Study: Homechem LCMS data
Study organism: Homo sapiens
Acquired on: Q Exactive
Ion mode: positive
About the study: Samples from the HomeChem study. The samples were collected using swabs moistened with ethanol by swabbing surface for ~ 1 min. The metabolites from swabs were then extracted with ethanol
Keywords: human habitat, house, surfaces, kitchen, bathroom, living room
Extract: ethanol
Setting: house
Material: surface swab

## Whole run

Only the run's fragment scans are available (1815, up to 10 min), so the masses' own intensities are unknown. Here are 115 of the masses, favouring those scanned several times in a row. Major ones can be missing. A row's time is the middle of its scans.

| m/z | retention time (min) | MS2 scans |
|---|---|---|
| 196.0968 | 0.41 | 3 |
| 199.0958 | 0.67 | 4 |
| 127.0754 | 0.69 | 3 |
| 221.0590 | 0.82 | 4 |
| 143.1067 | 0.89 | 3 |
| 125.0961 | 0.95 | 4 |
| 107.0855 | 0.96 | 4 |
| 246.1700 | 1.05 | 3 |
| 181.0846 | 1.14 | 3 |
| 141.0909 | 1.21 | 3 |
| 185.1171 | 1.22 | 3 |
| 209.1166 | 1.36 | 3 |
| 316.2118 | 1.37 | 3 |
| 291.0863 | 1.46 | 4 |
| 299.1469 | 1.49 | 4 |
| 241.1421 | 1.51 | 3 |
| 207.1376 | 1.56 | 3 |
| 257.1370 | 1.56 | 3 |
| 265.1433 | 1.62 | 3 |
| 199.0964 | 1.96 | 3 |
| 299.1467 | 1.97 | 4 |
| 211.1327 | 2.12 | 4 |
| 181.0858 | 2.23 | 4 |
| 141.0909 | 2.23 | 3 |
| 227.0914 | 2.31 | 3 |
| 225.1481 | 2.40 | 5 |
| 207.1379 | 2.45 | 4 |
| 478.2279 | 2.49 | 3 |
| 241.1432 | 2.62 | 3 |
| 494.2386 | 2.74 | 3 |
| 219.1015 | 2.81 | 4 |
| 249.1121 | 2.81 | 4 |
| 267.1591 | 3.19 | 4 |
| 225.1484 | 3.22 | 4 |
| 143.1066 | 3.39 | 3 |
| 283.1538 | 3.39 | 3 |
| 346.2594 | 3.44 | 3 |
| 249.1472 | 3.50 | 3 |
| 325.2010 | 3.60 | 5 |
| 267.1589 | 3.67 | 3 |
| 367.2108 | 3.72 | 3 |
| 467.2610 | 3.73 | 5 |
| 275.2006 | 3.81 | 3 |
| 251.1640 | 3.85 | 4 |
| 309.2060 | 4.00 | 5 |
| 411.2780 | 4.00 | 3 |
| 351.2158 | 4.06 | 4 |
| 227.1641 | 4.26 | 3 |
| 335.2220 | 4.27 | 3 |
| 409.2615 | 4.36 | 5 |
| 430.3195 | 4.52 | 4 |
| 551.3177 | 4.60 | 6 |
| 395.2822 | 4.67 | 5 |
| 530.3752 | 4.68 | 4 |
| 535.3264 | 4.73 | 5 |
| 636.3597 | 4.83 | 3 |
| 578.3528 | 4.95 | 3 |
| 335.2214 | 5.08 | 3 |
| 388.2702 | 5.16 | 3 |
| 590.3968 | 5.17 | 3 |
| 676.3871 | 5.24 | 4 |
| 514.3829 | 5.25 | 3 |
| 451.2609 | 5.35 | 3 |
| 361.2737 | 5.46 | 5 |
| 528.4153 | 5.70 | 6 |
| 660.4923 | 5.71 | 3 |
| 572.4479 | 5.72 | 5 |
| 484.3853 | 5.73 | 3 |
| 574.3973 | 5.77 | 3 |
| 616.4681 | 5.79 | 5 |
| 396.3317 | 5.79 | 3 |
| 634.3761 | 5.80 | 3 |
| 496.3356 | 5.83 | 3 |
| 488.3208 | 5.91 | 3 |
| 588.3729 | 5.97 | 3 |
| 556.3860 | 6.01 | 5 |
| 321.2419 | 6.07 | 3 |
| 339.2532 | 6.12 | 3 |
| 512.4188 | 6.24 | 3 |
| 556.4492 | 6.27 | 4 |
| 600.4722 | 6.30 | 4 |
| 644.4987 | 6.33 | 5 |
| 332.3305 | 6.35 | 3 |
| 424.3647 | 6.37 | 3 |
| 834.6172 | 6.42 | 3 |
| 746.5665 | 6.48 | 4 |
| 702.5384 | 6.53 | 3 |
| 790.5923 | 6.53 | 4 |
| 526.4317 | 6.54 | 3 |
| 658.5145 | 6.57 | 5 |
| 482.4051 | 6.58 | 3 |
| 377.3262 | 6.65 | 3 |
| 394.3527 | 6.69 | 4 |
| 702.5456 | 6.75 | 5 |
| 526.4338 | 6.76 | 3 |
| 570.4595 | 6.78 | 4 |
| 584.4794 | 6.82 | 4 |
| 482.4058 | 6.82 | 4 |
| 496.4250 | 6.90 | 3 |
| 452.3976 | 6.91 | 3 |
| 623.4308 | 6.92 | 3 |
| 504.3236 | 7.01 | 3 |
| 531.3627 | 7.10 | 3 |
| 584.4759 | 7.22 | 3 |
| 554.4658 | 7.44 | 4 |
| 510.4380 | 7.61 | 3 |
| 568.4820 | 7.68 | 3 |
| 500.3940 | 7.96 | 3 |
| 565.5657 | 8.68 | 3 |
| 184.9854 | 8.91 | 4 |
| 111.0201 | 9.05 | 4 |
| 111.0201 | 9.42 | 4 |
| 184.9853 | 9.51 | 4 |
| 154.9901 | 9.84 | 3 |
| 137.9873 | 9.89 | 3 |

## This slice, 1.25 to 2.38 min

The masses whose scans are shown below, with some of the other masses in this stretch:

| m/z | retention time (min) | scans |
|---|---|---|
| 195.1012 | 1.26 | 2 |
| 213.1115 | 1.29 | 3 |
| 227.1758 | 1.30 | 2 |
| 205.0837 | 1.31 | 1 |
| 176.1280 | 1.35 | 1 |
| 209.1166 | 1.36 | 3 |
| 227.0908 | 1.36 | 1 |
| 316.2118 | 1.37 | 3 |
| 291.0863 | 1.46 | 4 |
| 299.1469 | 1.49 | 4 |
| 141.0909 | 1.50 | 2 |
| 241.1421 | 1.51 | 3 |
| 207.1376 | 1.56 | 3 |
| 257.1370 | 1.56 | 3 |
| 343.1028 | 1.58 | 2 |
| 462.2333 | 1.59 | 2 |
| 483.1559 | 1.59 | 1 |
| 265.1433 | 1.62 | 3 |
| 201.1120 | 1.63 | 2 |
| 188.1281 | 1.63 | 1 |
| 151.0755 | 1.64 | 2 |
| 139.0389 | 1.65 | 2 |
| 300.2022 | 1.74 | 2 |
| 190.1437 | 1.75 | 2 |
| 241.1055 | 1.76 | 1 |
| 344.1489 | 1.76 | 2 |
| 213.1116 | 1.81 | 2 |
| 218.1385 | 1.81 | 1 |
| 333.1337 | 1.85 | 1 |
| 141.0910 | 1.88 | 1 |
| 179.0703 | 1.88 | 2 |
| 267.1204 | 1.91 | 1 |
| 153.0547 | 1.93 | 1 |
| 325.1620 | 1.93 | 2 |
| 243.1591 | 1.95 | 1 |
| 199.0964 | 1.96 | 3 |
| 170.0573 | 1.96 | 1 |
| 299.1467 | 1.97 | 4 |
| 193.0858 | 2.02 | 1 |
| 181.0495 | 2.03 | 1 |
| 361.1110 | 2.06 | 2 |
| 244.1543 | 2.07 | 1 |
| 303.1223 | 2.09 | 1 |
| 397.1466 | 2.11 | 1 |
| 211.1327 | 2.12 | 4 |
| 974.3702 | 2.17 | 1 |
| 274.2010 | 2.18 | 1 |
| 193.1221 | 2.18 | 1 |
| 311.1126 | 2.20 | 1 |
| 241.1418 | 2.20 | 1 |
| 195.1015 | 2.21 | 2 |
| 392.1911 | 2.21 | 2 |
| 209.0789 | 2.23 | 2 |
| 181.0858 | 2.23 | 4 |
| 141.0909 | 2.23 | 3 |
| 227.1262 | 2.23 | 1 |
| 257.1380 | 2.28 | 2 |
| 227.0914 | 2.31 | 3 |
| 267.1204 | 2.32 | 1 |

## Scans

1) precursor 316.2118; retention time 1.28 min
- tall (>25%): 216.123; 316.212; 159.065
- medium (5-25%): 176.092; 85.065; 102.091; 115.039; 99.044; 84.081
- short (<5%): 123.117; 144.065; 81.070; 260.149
[M+H]+ of C16H29NO5; best candidate, uncertain: COC(=O)CCC(=O)OCCN1C(C)(C)CC(O)CC1(C)C. (p = 0.66).
Peaks: 316.212 = C16H30NO5+ (precursor); 216.123 = C10H18NO4+; 176.092 = C7H14NO4+; 159.065 = C7H11O4+; 115.039 = C5H7O3+; 102.091 = C5H12NO+; 99.044 = C5H7O2+; 85.065 = C5H9O+; 84.081 = C5H10N+
Ranked candidates for C16H29NO5 [M+H]+: COC(=O)CCC(=O)OCCN1C(C)(C)CC(O)CC1(C)C (0.66); C=C(CC(=O)OC)OOCCN1C(C)(C)CC(O)CC1(C)C (0.06); COC(=O)CCC(=O)OCCN1C(C)(C)CCC(O)C1(C)C (0.03); other (0.25)

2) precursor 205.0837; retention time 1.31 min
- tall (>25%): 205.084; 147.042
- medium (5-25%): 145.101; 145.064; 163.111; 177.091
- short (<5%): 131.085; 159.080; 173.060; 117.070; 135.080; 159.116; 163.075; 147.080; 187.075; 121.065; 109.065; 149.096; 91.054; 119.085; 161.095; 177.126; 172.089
Tentative composition C10H14NaO3+. (p = 0.73).
Peaks: 205.084 = C10H14NaO3+ (precursor); 163.075 = C10H11O2+; 147.042 = C7H8NaO2+; 145.064 = C10H9O+; 131.085 = C10H11+; 117.070 = C9H9+
Ranked candidates for C10H14O3 [M+Na]+: 2,2,6-trimethyl-7,7a-dihydro-3aH-1,3-benzodioxol-4-one, CC1=CC(=O)C2OC(C)(C)OC2C1 (0.09); 2,2-dimethyl-4,4a,8,8a-tetrahydro-1,3-benzodioxin-5-one, CC1(C)OCC2C(=O)C=CCC2O1 (0.07); 5-[(4S)-2,2-dimethyl-1,3-dioxolan-4-yl]penta-2,4-dienal, CC1(C)OCC(C=CC=CC=O)O1 (0.06); 2,2,3a-trimethyl-4,7a-dihydro-1,3-benzodioxol-5-one, CC1(C)OC2C=CC(=O)CC2(C)O1 (0.04); 2,2,7a-trimethyl-3a,4-dihydro-1,3-benzodioxol-5-one, CC1(C)OC2CC(=O)C=CC2(C)O1 (0.03); other (0.71)

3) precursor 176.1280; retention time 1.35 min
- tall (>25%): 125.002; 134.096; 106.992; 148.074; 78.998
Tentative composition C8H18NO3+.

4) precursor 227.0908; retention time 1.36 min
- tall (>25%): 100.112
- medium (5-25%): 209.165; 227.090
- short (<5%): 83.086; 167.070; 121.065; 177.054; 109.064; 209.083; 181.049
Tentative composition C11H15O5+. This scan alone may not settle the call. Some main peaks are unassigned, so the spectrum may be mixed.

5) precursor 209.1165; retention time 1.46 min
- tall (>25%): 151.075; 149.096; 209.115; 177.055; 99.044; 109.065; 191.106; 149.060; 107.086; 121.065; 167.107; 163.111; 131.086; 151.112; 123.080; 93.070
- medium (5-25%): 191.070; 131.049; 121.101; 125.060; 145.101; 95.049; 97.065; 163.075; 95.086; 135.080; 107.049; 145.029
Precursor loses H2O to 191.106, C2H2O to 167.107, CH2O2 to 163.111, C2H4O2 to 149.096. Low-mass fragments fit 167.107 C10H15O2+, 163.111 C11H15O+, 151.112 C10H15O+, 149.096 C10H13O+, 145.101 C11H13+, 131.086 C10H11+, 125.060 C7H9O2+, 121.065 C8H9O+, 109.065 C7H9O+, 107.086 C8H11+, 107.049 C7H7O+, 99.044 C5H7O2+, 97.065 C6H9O+, 95.086 C7H11+, 95.049 C6H7O+, 93.070 C7H9+.

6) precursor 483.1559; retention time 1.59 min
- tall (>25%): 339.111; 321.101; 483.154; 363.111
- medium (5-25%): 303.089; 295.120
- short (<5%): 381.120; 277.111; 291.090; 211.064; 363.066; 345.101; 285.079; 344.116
Formula candidates: C23H28N2NaO6S+ 0.31.

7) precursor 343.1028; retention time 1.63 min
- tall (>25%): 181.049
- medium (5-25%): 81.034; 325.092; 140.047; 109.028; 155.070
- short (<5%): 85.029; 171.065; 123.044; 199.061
[M+H-H2O]+ of C15H20O10; a weak lead is COc1cc(C(=O)OCC2OC(O)C(O)C(O)C2O)cc(OC)c1O or something close to it. (p = 0.59). Likely class: Tannins.
Peaks: 325.092 = C15H17O8+; 181.049 = C9H9O4+; 155.070 = C8H11O3+; 109.028 = C6H5O2+; 85.029 = C4H5O2+; 81.034 = C5H5O+

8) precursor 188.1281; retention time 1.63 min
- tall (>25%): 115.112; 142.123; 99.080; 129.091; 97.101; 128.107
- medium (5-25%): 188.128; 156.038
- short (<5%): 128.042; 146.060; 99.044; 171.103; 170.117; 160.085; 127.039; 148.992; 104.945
[M+H]+ of C9H17NO3; best candidate, uncertain: 2-amino-4-oxononanoic acid, CCCCCC(=O)CC(N)C(=O)O. (p = 0.52). Likely class: Carboxylic acids and derivatives.
Peaks: 188.128 = C9H18NO3+ (precursor); 142.123 = C8H16NO+; 129.091 = C7H13O2+; 128.107 = C7H14NO+; 115.112 = C7H15O+; 99.080 = C6H11O+; 97.101 = C7H13+
Ranked candidates for C9H17NO3 [M+H]+: 2-amino-4-oxononanoic acid, CCCCCC(=O)CC(N)C(=O)O (0.52); other (0.48)

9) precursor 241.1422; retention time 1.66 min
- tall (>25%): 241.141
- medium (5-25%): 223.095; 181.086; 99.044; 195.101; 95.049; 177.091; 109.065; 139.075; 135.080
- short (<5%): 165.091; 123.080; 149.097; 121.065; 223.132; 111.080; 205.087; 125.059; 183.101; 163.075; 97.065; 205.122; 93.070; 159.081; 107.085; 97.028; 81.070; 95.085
Precursor loses H2O to 223.132, C2H6O to 195.101, C6H10O4 to 95.085. Low-mass fragments fit 165.091 C10H13O2+, 125.059 C7H9O2+, 121.065 C8H9O+, 111.080 C7H11O+, 109.065 C7H9O+, 107.085 C8H11+, 99.044 C5H7O2+, 97.065 C6H9O+, 97.028 C5H5O2+, 95.085 C7H11+, 95.049 C6H7O+, 93.070 C7H9+, 81.070 C6H9+.

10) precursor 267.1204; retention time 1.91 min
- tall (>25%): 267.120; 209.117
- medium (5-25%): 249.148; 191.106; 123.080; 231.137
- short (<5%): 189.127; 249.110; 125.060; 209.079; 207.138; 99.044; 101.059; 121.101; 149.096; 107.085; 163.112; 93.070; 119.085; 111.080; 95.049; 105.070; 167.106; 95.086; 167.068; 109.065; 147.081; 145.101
Likely formula C12H20O5 ([M+Na]+, ion C12H20NaO5+). (p = 0.86).
Peaks: 267.120 = C12H20NaO5+ (precursor); 249.110 = C12H18NaO4+; 209.117 = C12H17O3+; 209.079 = C9H14NaO4+; 191.106 = C12H15O2+; 167.106 = C10H15O2+; 167.068 = C7H12NaO3+; 163.112 = C11H15O+; 149.096 = C10H13O+; 147.081 = C10H11O+; 145.101 = C11H13+; 125.060 = C7H9O2+; 119.085 = C9H11+; 111.080 = C7H11O+; 109.065 = C7H9O+; 107.085 = C8H11+; 105.070 = C8H9+; 101.059 = C5H9O2+; 99.044 = C5H7O2+; 95.086 = C7H11+; 95.049 = C6H7O+; 93.070 = C7H9+

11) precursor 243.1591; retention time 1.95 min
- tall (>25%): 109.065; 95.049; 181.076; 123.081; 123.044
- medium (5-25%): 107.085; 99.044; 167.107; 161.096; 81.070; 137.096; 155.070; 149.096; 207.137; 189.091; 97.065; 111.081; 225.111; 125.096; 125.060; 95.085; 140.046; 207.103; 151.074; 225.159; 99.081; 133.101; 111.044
Likely formula C13H22O4 ([M+H]+, ion C13H23O4+). (p = 0.79).
Peaks: 207.137 = C13H19O2+; 167.107 = C10H15O2+; 161.096 = C11H13O+; 155.070 = C8H11O3+; 149.096 = C10H13O+; 140.046 = C7H8O3+•; 137.096 = C9H13O+; 125.060 = C7H9O2+; 123.044 = C7H7O2+; 111.081 = C7H11O+; 111.044 = C6H7O2+; 109.065 = C7H9O+; 107.085 = C8H11+; 99.081 = C6H11O+; 99.044 = C5H7O2+; 97.065 = C6H9O+; 95.085 = C7H11+; 95.049 = C6H7O+; 81.070 = C6H9+

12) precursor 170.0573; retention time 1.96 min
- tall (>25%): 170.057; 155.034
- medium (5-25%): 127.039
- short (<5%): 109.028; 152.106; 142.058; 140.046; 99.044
Low-mass fragments fit 155.034 C7H7O4+, 127.039 C6H7O3+. Formula candidates: C4H13NO4P+ 0.28.

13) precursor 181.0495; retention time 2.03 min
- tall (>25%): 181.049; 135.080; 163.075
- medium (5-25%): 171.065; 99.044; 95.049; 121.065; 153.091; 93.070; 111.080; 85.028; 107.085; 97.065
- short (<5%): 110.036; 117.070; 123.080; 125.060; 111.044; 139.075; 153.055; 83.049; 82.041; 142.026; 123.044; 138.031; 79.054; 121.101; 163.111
Composition C9H9O4+; not identified further.

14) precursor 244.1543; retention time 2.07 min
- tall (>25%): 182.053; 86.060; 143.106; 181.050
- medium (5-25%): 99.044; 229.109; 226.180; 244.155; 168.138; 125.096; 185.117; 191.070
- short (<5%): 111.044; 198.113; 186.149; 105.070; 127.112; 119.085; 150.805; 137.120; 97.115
Composition C12H22NO4+; not identified further. This ion alone may not settle the call.

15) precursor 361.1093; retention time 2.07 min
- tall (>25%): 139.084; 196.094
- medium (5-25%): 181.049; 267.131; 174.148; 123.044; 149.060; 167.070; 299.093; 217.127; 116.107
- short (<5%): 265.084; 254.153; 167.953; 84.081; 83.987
Low-mass fragments fit 123.044 C7H7O2+, 116.107 C6H14NO+.

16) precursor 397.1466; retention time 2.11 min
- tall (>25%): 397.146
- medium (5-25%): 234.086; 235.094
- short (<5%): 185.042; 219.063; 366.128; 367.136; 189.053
[M+Na]+ of C17H26O9; a weak lead is Dihydrosyringin, COc1cc(CCCO)cc(OC)c1OC1OC(CO)C(O)C(O)C1O or something close to it. (p = 0.54). Likely class: Organooxygen compounds.
Peaks: 397.146 = C17H26NaO9+ (precursor); 367.136 = C16H24NaO8+; 235.094 = C11H16NaO4+; 234.086 = C11H15NaO4+•; 219.063 = C10H12NaO4+; 185.042 = C6H10NaO5+

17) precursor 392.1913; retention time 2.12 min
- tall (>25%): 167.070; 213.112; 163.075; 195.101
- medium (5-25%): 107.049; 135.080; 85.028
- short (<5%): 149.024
[M+NH4]+ of C17H26O9; a weak lead is Dihydrosyringin, COc1cc(CCCO)cc(OC)c1OC1OC(CO)C(O)C(O)C1O or something close to it. (p = 0.60). Likely class: Organooxygen compounds.
Peaks: 213.112 = C11H17O4+; 195.101 = C11H15O3+; 167.070 = C9H11O3+; 163.075 = C10H11O2+; 107.049 = C7H7O+; 85.028 = C4H5O2+

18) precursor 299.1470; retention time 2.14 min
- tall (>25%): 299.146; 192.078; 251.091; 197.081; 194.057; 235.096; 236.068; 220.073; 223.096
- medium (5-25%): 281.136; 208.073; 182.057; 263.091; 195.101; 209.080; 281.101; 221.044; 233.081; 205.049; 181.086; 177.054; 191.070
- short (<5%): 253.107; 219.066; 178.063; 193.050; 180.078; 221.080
Tentative composition C13H24NaO6+. This scan alone may not settle the call.

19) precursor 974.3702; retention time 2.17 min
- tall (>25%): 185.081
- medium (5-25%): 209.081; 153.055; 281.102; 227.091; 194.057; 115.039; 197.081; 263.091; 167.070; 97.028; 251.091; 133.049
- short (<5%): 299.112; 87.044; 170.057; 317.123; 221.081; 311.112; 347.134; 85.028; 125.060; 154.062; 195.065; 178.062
Tentative composition C40H64NO26+. (p = 0.67).
Peaks: 281.102 = C14H17O6+; 263.091 = C14H15O5+; 251.091 = C13H15O5+; 227.091 = C11H15O5+; 209.081 = C11H13O4+; 197.081 = C10H13O4+; 185.081 = C9H13O4+; 167.070 = C9H11O3+; 153.055 = C8H9O3+; 133.049 = C5H9O4+; 115.039 = C5H7O3+; 97.028 = C5H5O2+

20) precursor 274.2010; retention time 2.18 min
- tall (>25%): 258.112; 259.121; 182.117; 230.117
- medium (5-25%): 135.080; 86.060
Tentative composition C14H28NO4+. This scan alone may not settle the call.

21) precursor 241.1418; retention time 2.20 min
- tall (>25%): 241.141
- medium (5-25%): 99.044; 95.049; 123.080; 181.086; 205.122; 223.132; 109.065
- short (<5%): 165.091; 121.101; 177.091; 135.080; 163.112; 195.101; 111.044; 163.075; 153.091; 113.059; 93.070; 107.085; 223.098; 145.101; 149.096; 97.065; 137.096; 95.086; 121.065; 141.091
Precursor loses H2O to 223.132, 2 H2O to 205.122, C2H6O to 195.101. Low-mass fragments fit 163.112 C11H15O+, 149.096 C10H13O+, 141.091 C8H13O2+, 137.096 C9H13O+, 121.065 C8H9O+, 113.059 C6H9O2+, 111.044 C6H7O2+, 109.065 C7H9O+, 107.085 C8H11+, 99.044 C5H7O2+, 97.065 C6H9O+, 95.086 C7H11+, 95.049 C6H7O+, 93.070 C7H9+.

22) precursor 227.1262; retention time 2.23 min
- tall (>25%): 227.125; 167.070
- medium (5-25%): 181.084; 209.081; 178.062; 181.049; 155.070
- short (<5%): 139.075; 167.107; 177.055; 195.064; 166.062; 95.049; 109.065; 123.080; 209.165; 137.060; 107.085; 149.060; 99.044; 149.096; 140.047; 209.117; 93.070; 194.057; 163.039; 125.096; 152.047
Precursor loses C2H6O to 181.084. Low-mass fragments fit 155.070 C8H11O3+, 149.096 C10H13O+, 109.065 C7H9O+, 107.085 C8H11+, 99.044 C5H7O2+, 95.049 C6H7O+, 93.070 C7H9+.

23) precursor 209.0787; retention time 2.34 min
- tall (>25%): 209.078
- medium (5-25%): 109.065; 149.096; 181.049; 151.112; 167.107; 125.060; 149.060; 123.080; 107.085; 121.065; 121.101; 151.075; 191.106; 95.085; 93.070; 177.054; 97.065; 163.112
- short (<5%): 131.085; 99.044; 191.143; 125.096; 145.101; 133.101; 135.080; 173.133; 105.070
Likely formula C9H14O4 ([M+Na]+, ion C9H14NaO4+). This ion alone may not settle the call. (p = 0.80).
Peaks: 209.078 = C9H14NaO4+ (precursor); 151.075 = C9H11O2+; 149.060 = C9H9O2+; 125.060 = C7H9O2+; 121.065 = C8H9O+; 109.065 = C7H9O+; 107.085 = C8H11+; 105.070 = C8H9+; 99.044 = C5H7O2+; 97.065 = C6H9O+; 95.085 = C7H11+; 93.070 = C7H9+

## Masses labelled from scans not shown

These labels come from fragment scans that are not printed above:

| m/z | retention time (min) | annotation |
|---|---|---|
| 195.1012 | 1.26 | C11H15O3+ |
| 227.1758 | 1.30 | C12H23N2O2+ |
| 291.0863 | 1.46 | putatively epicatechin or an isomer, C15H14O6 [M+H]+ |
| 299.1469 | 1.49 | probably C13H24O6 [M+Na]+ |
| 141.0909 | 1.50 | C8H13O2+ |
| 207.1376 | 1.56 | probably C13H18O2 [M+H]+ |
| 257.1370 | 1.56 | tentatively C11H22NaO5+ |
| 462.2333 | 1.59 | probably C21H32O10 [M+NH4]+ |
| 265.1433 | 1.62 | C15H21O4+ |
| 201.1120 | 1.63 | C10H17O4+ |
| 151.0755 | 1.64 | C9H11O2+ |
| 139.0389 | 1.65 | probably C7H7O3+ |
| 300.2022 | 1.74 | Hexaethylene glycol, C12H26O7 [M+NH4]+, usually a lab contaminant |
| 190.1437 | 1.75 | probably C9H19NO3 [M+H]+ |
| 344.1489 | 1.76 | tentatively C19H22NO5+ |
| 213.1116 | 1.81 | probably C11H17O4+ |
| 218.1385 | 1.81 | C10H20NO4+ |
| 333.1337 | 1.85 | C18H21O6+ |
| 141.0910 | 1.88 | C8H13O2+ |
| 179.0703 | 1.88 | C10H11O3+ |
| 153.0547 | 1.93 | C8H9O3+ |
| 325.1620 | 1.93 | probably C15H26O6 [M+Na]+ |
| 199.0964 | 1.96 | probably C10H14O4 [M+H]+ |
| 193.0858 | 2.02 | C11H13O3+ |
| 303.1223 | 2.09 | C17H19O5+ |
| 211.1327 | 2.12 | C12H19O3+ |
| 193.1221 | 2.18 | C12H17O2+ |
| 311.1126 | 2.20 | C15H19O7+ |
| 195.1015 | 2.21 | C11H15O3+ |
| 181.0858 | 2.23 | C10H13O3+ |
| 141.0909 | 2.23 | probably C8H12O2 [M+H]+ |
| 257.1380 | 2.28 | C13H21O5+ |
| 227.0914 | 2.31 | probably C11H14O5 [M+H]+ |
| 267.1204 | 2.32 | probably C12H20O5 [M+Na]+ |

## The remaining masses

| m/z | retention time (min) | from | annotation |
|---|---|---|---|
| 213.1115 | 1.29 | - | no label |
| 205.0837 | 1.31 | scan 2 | tentatively C10H14NaO3+ |
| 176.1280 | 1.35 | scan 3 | tentatively C8H18NO3+ |
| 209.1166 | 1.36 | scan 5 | no label |
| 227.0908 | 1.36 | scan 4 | tentatively C11H15O5+ (the spectrum may be mixed) |
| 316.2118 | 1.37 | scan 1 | tentatively COC(=O)CCC(=O)OCCN1C(C)(C)CC(O)CC1(C)C, C16H29NO5 [M+H]+, usually a lab contaminant |
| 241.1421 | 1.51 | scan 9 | no label |
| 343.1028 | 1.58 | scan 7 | tentatively COc1cc(C(=O)OCC2OC(O)C(O)C(O)C2O)cc(OC)c1O or an isomer, C15H20O10 [M+H-H2O]+ |
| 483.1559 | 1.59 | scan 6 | no label |
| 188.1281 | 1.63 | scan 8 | tentatively 2-amino-4-oxononanoic acid, C9H17NO3 [M+H]+ |
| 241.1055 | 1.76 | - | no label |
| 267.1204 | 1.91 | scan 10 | probably C12H20O5 [M+Na]+ |
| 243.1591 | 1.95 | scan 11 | probably C13H22O4 [M+H]+ |
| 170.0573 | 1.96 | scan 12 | no label |
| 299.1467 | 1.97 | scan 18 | tentatively C13H24NaO6+ |
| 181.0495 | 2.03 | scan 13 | probably C9H9O4+ |
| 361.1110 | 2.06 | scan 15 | no label |
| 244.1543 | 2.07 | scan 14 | probably C12H22NO4+ |
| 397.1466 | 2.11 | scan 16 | tentatively Dihydrosyringin or an isomer, C17H26O9 [M+Na]+ |
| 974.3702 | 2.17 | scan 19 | tentatively C40H64NO26+ |
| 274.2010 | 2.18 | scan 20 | tentatively C14H28NO4+ |
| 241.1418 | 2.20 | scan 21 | no label |
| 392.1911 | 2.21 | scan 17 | tentatively Dihydrosyringin or an isomer, C17H26O9 [M+NH4]+ |
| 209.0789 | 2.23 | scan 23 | probably C9H14O4 [M+Na]+ |
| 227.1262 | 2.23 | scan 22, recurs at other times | no label (perhaps background, or a peak's tail) |